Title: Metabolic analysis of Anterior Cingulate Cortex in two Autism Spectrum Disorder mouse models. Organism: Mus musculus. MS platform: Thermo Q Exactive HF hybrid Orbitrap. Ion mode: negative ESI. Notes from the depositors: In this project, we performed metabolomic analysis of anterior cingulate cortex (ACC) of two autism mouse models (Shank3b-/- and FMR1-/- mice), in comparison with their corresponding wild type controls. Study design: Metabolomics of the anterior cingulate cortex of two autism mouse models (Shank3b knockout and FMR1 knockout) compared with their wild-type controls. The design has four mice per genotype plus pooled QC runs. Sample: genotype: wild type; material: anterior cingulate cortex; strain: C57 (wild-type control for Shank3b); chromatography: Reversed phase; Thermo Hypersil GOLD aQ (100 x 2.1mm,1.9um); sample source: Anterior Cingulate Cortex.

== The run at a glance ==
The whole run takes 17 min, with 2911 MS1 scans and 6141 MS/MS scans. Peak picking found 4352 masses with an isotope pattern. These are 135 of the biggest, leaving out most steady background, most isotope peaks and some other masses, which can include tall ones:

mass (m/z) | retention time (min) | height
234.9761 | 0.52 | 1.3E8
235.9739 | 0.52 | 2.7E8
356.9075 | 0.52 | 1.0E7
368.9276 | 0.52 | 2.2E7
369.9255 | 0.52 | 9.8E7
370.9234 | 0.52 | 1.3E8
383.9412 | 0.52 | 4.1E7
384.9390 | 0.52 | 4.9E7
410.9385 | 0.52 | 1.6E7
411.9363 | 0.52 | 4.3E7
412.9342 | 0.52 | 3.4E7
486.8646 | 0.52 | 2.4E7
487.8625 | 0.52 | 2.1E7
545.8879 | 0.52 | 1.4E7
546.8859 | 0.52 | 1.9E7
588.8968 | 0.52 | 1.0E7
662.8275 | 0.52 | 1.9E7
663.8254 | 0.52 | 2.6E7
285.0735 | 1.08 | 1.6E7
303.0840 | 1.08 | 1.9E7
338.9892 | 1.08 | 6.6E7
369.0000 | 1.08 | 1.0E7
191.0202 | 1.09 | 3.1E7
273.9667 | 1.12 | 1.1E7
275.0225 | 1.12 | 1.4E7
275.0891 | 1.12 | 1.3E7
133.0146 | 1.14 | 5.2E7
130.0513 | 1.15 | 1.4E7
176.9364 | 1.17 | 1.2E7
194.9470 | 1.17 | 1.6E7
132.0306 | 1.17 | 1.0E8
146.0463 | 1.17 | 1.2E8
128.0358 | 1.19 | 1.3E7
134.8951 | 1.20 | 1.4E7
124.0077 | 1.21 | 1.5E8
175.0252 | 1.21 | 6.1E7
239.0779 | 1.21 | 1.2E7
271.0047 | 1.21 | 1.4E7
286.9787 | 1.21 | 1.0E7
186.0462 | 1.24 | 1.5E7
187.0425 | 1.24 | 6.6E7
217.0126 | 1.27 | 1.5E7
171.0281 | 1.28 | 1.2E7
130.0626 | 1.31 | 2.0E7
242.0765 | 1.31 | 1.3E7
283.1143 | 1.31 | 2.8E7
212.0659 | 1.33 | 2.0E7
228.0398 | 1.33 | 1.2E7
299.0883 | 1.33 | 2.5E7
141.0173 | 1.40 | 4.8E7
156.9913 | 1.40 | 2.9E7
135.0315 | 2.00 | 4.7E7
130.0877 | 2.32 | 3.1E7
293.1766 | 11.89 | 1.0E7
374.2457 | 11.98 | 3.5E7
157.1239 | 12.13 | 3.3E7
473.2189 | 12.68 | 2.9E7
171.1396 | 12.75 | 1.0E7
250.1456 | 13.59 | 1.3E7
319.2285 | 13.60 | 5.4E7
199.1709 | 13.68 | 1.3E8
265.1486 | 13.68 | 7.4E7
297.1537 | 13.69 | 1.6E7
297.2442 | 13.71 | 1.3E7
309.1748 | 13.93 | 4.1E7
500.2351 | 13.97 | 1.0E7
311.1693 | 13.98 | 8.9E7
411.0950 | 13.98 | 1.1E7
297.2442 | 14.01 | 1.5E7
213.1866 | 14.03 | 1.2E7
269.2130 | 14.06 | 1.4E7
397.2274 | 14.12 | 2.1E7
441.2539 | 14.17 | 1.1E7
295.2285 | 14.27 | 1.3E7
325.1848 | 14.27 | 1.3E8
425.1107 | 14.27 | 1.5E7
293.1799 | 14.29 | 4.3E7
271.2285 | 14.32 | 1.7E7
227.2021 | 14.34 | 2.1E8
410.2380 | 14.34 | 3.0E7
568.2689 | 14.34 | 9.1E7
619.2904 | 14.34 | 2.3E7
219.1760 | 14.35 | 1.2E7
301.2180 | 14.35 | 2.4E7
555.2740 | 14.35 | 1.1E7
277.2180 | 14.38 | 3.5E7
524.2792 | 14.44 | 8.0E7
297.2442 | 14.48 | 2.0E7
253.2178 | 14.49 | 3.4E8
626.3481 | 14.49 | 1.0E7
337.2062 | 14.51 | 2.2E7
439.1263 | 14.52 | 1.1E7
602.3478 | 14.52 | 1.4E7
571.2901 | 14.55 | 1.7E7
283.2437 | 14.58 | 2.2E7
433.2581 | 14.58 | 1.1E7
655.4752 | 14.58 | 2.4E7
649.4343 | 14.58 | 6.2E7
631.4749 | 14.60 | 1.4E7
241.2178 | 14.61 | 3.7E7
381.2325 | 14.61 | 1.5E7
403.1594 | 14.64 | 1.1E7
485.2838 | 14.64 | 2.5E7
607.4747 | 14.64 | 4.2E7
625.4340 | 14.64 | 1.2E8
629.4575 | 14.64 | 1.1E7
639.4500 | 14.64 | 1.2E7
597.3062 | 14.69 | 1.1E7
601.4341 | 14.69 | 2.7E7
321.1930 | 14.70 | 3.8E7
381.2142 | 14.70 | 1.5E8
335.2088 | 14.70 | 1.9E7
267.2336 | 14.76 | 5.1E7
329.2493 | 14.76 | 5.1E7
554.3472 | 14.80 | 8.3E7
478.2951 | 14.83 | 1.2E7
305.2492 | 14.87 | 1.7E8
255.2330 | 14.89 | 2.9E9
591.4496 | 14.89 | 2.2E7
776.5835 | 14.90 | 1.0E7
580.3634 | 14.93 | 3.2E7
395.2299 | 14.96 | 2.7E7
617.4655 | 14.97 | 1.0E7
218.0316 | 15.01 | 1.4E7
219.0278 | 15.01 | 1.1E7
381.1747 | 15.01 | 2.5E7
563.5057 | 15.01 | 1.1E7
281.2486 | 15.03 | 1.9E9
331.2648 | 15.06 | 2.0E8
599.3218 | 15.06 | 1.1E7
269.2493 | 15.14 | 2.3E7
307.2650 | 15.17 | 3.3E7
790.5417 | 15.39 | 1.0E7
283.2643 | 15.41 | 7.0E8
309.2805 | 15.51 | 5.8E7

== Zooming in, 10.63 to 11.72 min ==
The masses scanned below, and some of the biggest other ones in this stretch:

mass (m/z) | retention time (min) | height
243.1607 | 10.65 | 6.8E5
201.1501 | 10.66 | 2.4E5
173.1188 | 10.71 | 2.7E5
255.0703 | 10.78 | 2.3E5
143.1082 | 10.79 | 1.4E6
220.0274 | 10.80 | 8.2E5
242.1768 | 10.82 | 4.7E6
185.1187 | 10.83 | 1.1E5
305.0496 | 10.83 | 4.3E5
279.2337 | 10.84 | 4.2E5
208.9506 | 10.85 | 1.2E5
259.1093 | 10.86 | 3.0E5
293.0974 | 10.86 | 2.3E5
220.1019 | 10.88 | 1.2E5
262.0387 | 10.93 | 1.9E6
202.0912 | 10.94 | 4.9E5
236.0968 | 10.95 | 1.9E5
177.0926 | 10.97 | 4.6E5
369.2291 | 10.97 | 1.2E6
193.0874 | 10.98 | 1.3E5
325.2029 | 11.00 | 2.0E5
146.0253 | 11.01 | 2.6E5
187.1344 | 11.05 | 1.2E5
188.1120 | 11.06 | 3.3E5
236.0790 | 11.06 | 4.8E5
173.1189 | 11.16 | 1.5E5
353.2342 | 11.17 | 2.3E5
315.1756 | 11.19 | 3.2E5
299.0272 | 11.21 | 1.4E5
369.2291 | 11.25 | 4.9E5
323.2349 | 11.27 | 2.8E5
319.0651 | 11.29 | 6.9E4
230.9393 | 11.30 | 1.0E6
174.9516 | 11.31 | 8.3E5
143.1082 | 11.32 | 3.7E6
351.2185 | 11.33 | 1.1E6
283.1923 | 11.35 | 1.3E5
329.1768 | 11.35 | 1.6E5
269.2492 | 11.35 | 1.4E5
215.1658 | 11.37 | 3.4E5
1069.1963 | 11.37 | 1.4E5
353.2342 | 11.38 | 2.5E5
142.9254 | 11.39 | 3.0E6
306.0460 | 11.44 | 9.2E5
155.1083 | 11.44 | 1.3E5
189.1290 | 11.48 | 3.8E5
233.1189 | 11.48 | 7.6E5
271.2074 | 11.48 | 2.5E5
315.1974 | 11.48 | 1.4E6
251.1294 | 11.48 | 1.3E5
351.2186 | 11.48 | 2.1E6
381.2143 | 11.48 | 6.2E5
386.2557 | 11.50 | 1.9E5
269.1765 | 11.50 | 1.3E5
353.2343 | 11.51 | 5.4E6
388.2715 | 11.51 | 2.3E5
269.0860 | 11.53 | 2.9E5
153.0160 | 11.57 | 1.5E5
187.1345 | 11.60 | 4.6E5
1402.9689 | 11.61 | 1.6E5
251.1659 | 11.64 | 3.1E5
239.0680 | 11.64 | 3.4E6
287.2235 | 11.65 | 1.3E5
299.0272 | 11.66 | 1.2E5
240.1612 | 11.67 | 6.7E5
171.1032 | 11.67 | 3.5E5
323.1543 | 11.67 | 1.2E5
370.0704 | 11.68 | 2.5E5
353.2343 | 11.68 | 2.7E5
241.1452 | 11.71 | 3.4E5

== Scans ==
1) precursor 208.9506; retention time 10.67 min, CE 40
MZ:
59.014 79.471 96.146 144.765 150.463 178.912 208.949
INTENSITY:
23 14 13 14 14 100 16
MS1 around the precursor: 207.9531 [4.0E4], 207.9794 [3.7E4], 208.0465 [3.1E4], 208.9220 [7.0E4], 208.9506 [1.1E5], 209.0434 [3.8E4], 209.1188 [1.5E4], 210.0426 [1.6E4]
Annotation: Likely inorganic or metal-containing ion. This scan alone may not settle the call. The spectrum may be mixed.

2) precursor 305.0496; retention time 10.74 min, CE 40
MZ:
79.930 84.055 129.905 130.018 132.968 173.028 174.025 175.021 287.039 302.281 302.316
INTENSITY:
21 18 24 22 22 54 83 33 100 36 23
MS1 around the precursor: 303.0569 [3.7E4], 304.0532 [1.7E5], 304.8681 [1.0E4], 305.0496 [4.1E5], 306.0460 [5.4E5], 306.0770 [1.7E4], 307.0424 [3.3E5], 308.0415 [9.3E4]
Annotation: Formula candidates: C14H11FN2O3P- 0.34; C18H10ClN2O- 0.29. Losses from the precursor: H2O to 287.039.

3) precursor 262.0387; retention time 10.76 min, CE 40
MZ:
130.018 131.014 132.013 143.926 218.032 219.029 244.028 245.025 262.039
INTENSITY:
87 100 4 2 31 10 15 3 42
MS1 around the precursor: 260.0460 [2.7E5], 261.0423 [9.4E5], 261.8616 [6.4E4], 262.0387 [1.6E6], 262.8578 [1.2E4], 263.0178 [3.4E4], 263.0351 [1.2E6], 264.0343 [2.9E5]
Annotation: Likely metal adduct ion.

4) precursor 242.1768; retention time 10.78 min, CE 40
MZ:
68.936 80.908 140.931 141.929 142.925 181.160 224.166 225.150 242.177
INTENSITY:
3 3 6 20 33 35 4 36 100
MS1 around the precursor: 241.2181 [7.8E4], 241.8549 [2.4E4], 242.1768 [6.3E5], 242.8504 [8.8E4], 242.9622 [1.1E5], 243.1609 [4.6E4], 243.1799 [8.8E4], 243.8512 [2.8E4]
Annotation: Best ion formula, uncertain: C13H24NO3-. This scan alone may not settle the call.
Peaks: 181.160 = C12H21O-; 224.166 = C13H22NO2-; 225.150 = C13H21O3-; 242.177 = C13H24NO3- precursor
Ranked candidates for C13H25NO3 [M-H]-: 0.08 Val-C8:0, CCCCCCCC(=O)NC(C(=O)O)C(C)C; 0.03 2-amino-4-oxotridecanoic acid, CCCCCCCCCC(=O)CC(N)C(=O)O; 0.03 N-Undecanoylglycine, CCCCCCCCCCC(=O)NCC(=O)O; 0.86 none of these

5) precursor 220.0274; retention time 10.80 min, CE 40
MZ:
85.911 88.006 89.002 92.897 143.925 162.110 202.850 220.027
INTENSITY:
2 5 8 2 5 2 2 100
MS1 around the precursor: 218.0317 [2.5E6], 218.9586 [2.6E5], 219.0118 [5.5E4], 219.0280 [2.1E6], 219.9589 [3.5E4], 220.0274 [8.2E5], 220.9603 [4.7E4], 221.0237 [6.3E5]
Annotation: Likely inorganic or metal-containing ion. This scan alone may not settle the call.

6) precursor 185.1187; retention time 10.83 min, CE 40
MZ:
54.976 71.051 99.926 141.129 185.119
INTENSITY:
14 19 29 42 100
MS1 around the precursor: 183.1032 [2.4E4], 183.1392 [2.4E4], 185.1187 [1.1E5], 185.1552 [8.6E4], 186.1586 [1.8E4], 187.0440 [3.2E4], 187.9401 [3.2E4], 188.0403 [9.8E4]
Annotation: Ion C10H17O3-, likely [M-H]- of C10H18O3; structure open.
Peaks: 71.051 = C4H7O-; 141.129 = C9H17O-; 185.119 = C10H17O3- precursor

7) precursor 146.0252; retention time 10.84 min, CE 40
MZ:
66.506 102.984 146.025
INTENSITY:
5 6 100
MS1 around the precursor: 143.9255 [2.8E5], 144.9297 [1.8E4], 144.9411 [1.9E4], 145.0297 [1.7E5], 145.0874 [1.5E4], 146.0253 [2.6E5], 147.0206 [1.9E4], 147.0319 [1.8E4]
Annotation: Best ion formula, uncertain: C8H4NO2-. This scan alone may not settle the call.

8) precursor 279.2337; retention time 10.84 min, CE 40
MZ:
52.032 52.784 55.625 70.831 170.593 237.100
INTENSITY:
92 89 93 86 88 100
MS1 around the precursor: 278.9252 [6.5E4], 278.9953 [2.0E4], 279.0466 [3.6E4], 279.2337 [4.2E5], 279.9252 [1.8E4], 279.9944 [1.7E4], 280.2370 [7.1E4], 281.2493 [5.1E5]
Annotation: Ion formula C18H31O2-; adduct and structure open. This scan alone may not settle the call. Some main peaks are unassigned, so the spectrum may be mixed.

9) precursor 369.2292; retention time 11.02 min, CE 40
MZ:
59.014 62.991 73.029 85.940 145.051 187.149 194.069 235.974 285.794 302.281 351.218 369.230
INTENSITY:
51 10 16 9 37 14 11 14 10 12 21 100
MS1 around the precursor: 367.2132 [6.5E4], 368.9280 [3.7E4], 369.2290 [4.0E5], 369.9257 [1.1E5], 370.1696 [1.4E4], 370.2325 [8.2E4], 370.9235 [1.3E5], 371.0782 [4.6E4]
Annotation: Ion formula C20H33O6-; adduct and structure open.
Peaks: 59.014 = C2H3O2-; 73.029 = C3H5O2-; 145.051 = C6H9O4-; 187.149 = C14H19-; 351.218 = C20H31O5-; 369.230 = C20H33O6- precursor

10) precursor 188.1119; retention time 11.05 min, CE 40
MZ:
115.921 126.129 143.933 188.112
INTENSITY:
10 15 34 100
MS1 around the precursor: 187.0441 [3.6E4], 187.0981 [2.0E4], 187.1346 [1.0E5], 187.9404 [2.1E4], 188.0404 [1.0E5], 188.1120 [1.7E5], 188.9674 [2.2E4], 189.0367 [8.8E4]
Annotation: Best ion formula, uncertain: C9H18NOS-.

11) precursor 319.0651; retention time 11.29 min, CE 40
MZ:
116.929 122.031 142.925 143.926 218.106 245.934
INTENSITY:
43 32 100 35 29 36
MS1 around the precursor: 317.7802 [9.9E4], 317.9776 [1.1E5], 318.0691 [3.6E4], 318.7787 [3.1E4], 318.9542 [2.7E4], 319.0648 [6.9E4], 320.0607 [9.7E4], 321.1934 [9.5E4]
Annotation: Likely inorganic or metal-containing ion.

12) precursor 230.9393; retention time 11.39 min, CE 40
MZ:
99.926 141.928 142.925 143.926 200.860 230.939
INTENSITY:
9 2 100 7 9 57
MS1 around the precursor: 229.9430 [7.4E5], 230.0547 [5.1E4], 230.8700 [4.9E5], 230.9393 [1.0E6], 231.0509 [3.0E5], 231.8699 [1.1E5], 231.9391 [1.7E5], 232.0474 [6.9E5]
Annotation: Likely inorganic or metal-containing ion.

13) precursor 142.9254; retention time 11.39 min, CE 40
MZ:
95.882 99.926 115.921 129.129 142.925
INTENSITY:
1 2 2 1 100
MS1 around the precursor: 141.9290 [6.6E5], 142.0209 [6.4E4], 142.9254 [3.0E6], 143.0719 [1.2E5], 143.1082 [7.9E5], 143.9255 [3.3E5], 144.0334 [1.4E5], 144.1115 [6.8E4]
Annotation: Best ion formula, uncertain: C3BrN2-. This scan alone may not settle the call.

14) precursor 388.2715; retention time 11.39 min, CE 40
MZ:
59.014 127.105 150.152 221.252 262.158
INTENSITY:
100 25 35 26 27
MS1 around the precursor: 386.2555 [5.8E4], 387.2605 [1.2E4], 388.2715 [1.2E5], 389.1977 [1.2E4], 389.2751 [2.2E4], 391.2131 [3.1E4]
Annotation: Best ion formula, uncertain: C20H38NO6-. Some main peaks are unassigned, so the spectrum may be mixed.

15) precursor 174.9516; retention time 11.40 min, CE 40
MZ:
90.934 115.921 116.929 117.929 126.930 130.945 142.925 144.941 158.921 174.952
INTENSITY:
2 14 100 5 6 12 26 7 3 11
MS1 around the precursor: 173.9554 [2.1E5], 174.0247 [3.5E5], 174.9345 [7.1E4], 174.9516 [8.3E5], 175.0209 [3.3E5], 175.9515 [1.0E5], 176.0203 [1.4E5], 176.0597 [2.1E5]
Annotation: Likely inorganic or metal-containing ion.

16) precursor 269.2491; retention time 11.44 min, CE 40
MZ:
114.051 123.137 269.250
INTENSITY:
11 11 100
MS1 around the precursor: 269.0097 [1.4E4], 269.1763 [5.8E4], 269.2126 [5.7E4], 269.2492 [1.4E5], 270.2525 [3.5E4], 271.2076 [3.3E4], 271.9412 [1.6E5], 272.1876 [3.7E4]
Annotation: Best ion formula, uncertain: C17H33O2-. This scan alone may not settle the call.

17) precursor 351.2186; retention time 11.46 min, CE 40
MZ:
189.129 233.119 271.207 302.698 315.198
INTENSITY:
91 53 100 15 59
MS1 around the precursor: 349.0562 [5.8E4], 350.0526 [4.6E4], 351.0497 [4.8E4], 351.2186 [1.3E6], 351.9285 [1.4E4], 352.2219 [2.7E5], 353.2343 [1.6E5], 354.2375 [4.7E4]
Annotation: [M-H]- of C20H32O5; probably Prostaglandin E2, CCCCCC(O)C=CC1C(O)CC(=O)C1CC=CCCCC(=O)O or a near isomer. Likely class: Fatty Acyls.
Peaks: 189.129 = C13H17O-; 233.119 = C14H17O3-; 271.207 = C19H27O-; 315.198 = C20H27O3-
Ranked candidates for C20H32O5 [M-H]-: 0.48 Prostaglandin E2, CCCCCC(O)C=CC1C(O)CC(=O)C1CC=CCCCC(=O)O; 0.16 CCCCCC(O)C=CC1C(O)CC2COC(=CCCCC(=O)O)C21; 0.07 PGI2, CCCCCC(O)C=CC1C(O)CC2OC(=CCCCC(=O)O)CC21; 0.05 Prostaglandin H2, CCCCCC(O)C=CC1C2CC(OO2)C1CC=CCCCC(=O)O; 0.03 CCCCCC(O)C=CC1C(O)C2OC2C1CC=CCCCC(=O)O; 0.21 none of these

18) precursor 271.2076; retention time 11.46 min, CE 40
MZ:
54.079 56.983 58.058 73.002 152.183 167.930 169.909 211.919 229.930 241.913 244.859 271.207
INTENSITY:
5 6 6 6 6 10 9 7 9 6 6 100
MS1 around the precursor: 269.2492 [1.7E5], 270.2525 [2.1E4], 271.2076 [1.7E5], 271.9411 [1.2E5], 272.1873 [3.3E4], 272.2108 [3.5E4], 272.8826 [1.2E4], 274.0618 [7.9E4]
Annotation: Appears at about the same time as scan 17, whose fragments include this mass, so it may be a piece broken off in the ion source. Going by this scan only: Ion formula C19H27O-; adduct and structure open. May be an in-source fragment.

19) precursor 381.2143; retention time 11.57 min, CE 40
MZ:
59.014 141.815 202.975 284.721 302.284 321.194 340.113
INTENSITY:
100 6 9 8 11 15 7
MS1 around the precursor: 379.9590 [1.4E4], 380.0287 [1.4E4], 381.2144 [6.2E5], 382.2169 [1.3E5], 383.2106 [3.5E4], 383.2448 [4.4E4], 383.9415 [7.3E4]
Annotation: Best ion formula, uncertain: C17H33O9-. This scan alone may not settle the call.
Peaks: 59.014 = C2H3O2-

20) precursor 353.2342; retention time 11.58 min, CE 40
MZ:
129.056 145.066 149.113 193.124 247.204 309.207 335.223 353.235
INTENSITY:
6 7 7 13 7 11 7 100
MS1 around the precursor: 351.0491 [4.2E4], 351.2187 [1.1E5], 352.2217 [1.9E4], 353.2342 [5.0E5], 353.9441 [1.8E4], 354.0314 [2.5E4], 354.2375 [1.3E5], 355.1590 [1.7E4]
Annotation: Ion C20H33O5-, likely [M-H]- of C20H34O5; structure open. Likely class: Fatty Acyls.
Peaks: 129.056 = C6H9O3-; 145.066 = C10H9O-; 193.124 = C12H17O2-; 309.207 = C18H29O4-; 335.223 = C20H31O4-; 353.235 = C20H33O5- precursor
Ranked candidates for C20H34O5 [M-H]-: 0.22 CCCCC=CCC1C(O)CC(O)C1C=CC(O)CCCCC(=O)O; 0.13 CCC(O)C=CC1C(O)CC(O)C1CC=CCCCCCCC(=O)O; 0.09 15-ketoprostaglandin F1alpha, CCCCCC(=O)C=CC1C(O)CC(O)C1CCCCCCC(=O)O; 0.05 CCCCCC(O)C=CC1C(O)CC(O)C1CCCC=CCC(=O)O; 0.03 CCCCCC=CC(O)C1C(O)CC(O)C1CC=CCCCC(=O)O; 0.48 none of these

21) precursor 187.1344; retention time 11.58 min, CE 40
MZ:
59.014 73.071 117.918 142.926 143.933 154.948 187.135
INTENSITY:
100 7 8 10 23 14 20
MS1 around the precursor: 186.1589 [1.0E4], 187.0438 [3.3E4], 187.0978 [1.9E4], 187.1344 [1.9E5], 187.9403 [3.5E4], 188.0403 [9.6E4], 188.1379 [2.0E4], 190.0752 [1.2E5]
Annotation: Ion formula C10H19O3-; adduct and structure open.
Peaks: 59.014 = C2H3O2-; 187.135 = C10H19O3- precursor

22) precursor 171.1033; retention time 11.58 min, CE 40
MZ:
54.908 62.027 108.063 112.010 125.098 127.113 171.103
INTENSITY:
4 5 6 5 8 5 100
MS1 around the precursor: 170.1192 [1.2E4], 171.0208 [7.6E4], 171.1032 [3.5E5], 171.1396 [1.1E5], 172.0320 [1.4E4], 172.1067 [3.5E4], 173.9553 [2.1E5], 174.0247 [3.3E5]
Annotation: Ion formula C9H15O3-; adduct and structure open.

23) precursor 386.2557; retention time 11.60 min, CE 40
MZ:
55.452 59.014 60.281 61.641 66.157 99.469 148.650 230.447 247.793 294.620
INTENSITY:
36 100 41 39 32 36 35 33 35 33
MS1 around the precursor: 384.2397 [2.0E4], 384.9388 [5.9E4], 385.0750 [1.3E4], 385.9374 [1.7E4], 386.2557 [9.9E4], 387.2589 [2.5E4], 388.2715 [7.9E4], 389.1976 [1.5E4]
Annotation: Best ion formula, uncertain: C20H36NO6-. This scan alone may not settle the call. Some main peaks are unassigned, so the spectrum may be mixed.

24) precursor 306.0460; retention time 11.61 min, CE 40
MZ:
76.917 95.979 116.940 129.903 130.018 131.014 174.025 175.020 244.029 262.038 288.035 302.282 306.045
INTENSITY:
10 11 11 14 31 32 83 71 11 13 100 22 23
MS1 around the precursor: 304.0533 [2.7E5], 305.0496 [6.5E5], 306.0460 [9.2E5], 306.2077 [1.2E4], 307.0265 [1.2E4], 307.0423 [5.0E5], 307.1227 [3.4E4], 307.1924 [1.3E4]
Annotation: Formula candidates: C14H10ClFN3O2- 0.36. Losses from the precursor: H2O to 288.035.

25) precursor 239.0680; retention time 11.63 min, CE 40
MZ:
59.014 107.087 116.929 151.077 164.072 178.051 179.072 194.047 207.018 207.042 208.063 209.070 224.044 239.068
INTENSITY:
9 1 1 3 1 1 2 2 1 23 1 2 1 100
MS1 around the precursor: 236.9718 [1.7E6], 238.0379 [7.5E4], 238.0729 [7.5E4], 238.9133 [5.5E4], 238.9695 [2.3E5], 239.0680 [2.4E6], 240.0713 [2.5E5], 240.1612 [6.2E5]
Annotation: Ion formula C10H11N2O5-; adduct and structure open. Likely class: Phenols.
Peaks: 59.014 = C2H3O2-; 151.077 = C9H11O2-; 164.072 = C9H10NO2-; 178.051 = C9H8NO3-; 194.047 = C9H8NO4-; 207.042 = C9H7N2O4-; 239.068 = C10H11N2O5- precursor

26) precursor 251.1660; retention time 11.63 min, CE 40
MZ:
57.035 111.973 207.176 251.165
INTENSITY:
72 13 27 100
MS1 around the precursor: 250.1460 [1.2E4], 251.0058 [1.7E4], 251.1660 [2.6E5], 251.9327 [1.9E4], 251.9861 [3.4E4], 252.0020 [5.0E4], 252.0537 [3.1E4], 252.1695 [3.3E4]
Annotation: Ion formula C15H23O3-; adduct and structure open.
Peaks: 57.035 = C3H5O-; 207.176 = C14H23O-; 251.165 = C15H23O3- precursor
Ranked candidates for C15H24O3 [M-H]-: 0.12 7-methylidene-10-oxo-4-propan-2-ylundec-5-enoic acid, C=C(C=CC(CCC(=O)O)C(C)C)CCC(C)=O; 0.88 none of these

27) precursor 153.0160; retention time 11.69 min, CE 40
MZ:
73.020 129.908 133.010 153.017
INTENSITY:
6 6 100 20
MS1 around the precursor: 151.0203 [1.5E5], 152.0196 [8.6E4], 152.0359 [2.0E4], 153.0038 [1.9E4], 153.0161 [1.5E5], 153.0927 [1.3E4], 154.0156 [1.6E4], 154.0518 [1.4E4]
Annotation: Best ion formula, uncertain: C8H3F2O-.

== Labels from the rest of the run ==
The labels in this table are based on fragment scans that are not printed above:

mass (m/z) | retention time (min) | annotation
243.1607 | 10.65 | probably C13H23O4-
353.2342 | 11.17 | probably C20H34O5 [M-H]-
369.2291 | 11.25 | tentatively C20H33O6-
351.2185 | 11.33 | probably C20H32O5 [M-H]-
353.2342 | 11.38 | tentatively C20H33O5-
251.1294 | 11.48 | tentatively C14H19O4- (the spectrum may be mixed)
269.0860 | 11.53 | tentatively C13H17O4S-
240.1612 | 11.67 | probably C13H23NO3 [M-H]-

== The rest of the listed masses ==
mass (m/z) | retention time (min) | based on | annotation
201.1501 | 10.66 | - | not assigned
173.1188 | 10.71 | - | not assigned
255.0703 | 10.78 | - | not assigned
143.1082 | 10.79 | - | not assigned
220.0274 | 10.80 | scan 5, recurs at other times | probably an inorganic or metal-containing ion (perhaps background, or a peak's tail)
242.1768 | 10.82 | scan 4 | tentatively C13H24NO3-
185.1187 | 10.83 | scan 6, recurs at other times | probably C10H18O3 [M-H]- (perhaps background, or a peak's tail)
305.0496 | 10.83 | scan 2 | not assigned
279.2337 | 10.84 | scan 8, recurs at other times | probably C18H31O2- (the spectrum may be mixed) (perhaps background, or a peak's tail)
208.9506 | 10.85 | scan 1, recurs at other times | probably an inorganic or metal-containing ion (perhaps background, or a peak's tail)
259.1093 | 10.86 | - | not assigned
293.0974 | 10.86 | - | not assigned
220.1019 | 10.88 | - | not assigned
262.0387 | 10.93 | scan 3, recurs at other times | probably a metal adduct ion (perhaps background, or a peak's tail)
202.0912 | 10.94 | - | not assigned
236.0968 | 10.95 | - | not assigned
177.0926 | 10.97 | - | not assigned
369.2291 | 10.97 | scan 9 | C20H33O6-
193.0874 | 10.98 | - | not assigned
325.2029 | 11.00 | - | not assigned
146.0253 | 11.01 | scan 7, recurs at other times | tentatively C8H4NO2- (perhaps background, or a peak's tail)
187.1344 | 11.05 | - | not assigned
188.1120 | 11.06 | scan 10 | tentatively C9H18NOS-
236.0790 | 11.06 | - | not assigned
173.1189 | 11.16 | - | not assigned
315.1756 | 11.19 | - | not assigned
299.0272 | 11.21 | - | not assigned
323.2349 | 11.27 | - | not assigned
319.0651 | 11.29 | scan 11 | probably an inorganic or metal-containing ion
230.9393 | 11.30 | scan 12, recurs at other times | probably an inorganic or metal-containing ion (perhaps background, or a peak's tail)
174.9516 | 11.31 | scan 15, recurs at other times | probably an inorganic or metal-containing ion (perhaps background, or a peak's tail)
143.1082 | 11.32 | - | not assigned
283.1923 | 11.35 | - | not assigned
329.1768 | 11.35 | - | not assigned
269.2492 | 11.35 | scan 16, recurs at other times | tentatively C17H33O2- (perhaps background, or a peak's tail)
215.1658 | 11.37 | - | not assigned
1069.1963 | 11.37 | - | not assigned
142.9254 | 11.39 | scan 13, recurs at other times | tentatively C3BrN2- (perhaps background, or a peak's tail)
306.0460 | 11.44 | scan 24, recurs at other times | not assigned (perhaps background, or a peak's tail)
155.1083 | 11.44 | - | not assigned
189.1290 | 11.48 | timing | probably an in-source fragment of the molecule that gives 351.2186 (likely Prostaglandin E2 or an isomer)
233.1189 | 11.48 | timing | probably an in-source fragment of the molecule that gives 351.2186 (likely Prostaglandin E2 or an isomer)
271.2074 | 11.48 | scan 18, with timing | C19H27O-, probably an in-source fragment of the molecule that gives 351.2186 (likely Prostaglandin E2 or an isomer)
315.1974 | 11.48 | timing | probably an in-source fragment of the molecule that gives 351.2186 (likely Prostaglandin E2 or an isomer)
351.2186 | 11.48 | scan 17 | likely Prostaglandin E2 or an isomer, C20H32O5 [M-H]-
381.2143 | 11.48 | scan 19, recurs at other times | tentatively C17H33O9- (perhaps background, or a peak's tail)
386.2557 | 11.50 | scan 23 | tentatively C20H36NO6- (the spectrum may be mixed)
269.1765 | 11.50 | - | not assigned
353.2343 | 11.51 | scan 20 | probably C20H34O5 [M-H]-
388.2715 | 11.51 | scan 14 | tentatively C20H38NO6- (the spectrum may be mixed)
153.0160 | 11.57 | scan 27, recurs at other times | tentatively C8H3F2O- (perhaps background, or a peak's tail)
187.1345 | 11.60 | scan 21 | C10H19O3-
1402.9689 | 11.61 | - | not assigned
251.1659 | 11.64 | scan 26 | C15H23O3-
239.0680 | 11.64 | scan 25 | C10H11N2O5-
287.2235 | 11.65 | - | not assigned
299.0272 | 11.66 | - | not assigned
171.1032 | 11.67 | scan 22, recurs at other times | probably C9H15O3- (perhaps background, or a peak's tail)
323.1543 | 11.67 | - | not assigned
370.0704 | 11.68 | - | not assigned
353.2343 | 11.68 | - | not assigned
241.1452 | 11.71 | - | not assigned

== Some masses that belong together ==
- At 11.48 min, 5 masses probably come from one molecule, likely Prostaglandin E2 or an isomer (C20H32O5): 351.2186 [M-H]-, 189.1290 fragment, 233.1189 fragment, 271.2074 fragment and 315.1974 fragment.